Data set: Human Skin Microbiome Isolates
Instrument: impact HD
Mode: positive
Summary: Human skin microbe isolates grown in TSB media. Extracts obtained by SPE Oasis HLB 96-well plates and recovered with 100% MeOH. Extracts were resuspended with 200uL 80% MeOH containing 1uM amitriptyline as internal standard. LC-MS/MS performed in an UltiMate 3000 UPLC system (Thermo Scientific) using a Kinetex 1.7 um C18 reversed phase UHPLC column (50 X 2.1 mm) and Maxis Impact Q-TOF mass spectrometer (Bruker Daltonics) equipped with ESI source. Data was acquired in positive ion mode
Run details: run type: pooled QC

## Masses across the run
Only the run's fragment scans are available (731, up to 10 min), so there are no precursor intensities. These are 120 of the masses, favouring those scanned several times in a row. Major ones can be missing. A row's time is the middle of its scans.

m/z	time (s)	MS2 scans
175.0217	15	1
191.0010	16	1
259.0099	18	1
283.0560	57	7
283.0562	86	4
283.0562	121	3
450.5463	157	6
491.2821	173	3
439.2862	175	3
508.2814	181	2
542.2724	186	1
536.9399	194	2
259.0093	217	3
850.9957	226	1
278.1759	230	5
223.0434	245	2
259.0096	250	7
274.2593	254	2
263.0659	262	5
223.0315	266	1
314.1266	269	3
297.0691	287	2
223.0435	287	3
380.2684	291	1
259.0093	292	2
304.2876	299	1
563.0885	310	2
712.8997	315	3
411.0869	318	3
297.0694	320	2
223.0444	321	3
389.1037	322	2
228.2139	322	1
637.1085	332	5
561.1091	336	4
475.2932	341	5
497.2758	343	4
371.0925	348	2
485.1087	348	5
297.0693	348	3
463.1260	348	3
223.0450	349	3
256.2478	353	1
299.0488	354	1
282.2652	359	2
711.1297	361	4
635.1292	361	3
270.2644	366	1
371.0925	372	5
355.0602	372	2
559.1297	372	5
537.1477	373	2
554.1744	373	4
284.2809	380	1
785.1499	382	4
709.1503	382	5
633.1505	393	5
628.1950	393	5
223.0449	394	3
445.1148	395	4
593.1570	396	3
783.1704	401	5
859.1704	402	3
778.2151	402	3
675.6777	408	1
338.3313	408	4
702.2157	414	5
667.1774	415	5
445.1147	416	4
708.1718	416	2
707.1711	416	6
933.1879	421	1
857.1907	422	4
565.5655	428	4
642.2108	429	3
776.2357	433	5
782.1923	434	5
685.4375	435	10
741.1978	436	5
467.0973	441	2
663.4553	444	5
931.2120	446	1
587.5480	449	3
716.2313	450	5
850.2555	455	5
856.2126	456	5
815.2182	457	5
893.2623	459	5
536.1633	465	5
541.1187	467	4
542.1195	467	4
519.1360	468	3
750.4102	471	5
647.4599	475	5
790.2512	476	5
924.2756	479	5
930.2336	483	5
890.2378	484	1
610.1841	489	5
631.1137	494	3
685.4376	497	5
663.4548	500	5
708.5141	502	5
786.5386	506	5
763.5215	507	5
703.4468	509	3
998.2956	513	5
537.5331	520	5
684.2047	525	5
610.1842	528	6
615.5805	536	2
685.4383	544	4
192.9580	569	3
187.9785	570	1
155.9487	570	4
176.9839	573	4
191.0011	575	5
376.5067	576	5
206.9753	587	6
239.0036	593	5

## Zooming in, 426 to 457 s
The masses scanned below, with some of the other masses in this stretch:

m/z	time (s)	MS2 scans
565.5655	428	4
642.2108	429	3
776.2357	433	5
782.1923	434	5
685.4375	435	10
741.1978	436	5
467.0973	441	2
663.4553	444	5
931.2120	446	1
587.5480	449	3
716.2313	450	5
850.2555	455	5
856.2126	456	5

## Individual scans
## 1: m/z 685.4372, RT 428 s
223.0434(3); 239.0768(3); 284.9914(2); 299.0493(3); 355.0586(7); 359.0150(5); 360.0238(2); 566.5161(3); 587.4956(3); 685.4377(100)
Ion formula C42H63NaO4P+; adduct and structure open. This ion alone may not settle the call.

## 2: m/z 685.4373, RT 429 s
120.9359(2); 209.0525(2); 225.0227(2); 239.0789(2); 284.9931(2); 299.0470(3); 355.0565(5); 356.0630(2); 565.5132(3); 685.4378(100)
Ion formula C42H63NaO4P+; adduct and structure open. This ion alone may not settle the call.

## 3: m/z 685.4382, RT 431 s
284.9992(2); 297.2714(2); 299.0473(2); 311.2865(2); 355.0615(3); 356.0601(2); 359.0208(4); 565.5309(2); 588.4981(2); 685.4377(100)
Best ion formula, uncertain: C37H67O7P2+. This scan alone may not settle the call.

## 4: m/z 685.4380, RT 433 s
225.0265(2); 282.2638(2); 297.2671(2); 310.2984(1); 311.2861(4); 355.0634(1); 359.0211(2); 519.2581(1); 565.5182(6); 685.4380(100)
Best ion formula, uncertain: C37H67O7P2+. This scan alone may not settle the call.

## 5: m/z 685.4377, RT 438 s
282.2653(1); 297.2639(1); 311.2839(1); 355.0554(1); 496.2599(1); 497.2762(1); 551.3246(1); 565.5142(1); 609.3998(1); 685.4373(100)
Best ion formula, uncertain: C37H67O7P2+. This scan alone may not settle the call.

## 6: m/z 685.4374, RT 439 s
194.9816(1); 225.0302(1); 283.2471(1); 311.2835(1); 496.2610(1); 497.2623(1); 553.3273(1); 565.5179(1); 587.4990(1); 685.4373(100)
Ion formula C42H63NaO4P+; adduct and structure open. This ion alone may not settle the call.

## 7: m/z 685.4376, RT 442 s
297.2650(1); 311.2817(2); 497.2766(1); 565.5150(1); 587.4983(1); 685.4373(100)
Best ion formula, uncertain: C37H67O7P2+. This scan alone may not settle the call.

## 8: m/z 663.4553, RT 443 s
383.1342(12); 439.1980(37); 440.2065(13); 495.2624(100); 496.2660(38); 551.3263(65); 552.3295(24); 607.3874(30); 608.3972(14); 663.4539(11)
Ion formula C42H64O4P+; adduct and structure open. This scan alone may not settle the call.

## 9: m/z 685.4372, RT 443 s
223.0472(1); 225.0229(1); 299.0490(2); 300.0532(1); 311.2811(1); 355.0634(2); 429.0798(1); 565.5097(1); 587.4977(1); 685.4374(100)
Ion formula C42H63NaO4P+; adduct and structure open. This ion alone may not settle the call.

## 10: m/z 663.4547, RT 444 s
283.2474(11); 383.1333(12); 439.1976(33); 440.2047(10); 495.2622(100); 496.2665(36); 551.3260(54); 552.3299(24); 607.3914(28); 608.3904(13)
Ion formula C42H64O4P+; adduct and structure open. This scan alone may not settle the call.

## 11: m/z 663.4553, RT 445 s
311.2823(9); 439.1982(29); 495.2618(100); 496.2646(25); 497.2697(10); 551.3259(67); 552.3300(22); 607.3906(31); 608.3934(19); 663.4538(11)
Ion formula C42H64O4P+; adduct and structure open. This scan alone may not settle the call.

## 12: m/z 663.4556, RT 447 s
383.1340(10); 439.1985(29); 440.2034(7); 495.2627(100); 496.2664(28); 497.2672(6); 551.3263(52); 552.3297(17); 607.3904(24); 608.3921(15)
Ion formula C42H64O4P+; adduct and structure open. This scan alone may not settle the call.

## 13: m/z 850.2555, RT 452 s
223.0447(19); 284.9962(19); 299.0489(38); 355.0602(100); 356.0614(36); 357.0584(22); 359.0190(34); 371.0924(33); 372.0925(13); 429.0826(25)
Best ion formula, uncertain: C42H44NO18+. This ion alone may not settle the call.
Fragment ions:
  429.0826 = C21H17O10+
  372.0925 = C15H18NO10+
  371.0924 = C23H15O5+
  284.9962 = C6H7NO12+•
  223.0447 = C7H11O8+

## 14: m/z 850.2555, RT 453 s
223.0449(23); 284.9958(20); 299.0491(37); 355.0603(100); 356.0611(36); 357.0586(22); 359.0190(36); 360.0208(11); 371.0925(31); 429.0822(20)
Best ion formula, uncertain: C42H44NO18+. This ion alone may not settle the call.
Fragment ions:
  429.0822 = C21H17O10+
  371.0925 = C23H15O5+
  284.9958 = C6H7NO12+•
  223.0449 = C7H11O8+

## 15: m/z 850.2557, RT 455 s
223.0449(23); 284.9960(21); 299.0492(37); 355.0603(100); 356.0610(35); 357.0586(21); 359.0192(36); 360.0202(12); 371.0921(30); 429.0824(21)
Best ion formula, uncertain: C42H44NO18+. This ion alone may not settle the call.
Fragment ions:
  429.0824 = C21H17O10+
  371.0921 = C23H15O5+
  284.9960 = C6H7NO12+•
  223.0449 = C7H11O8+

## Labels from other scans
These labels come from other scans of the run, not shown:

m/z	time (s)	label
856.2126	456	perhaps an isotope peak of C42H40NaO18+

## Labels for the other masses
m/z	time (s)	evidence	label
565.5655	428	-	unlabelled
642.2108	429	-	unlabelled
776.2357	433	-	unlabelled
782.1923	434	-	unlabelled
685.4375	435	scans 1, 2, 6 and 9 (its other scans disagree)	probably C42H63NaO4P+
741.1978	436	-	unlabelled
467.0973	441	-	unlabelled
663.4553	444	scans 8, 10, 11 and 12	probably C42H64O4P+
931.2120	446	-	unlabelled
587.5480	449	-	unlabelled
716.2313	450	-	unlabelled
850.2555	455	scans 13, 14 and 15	tentatively C42H44NO18+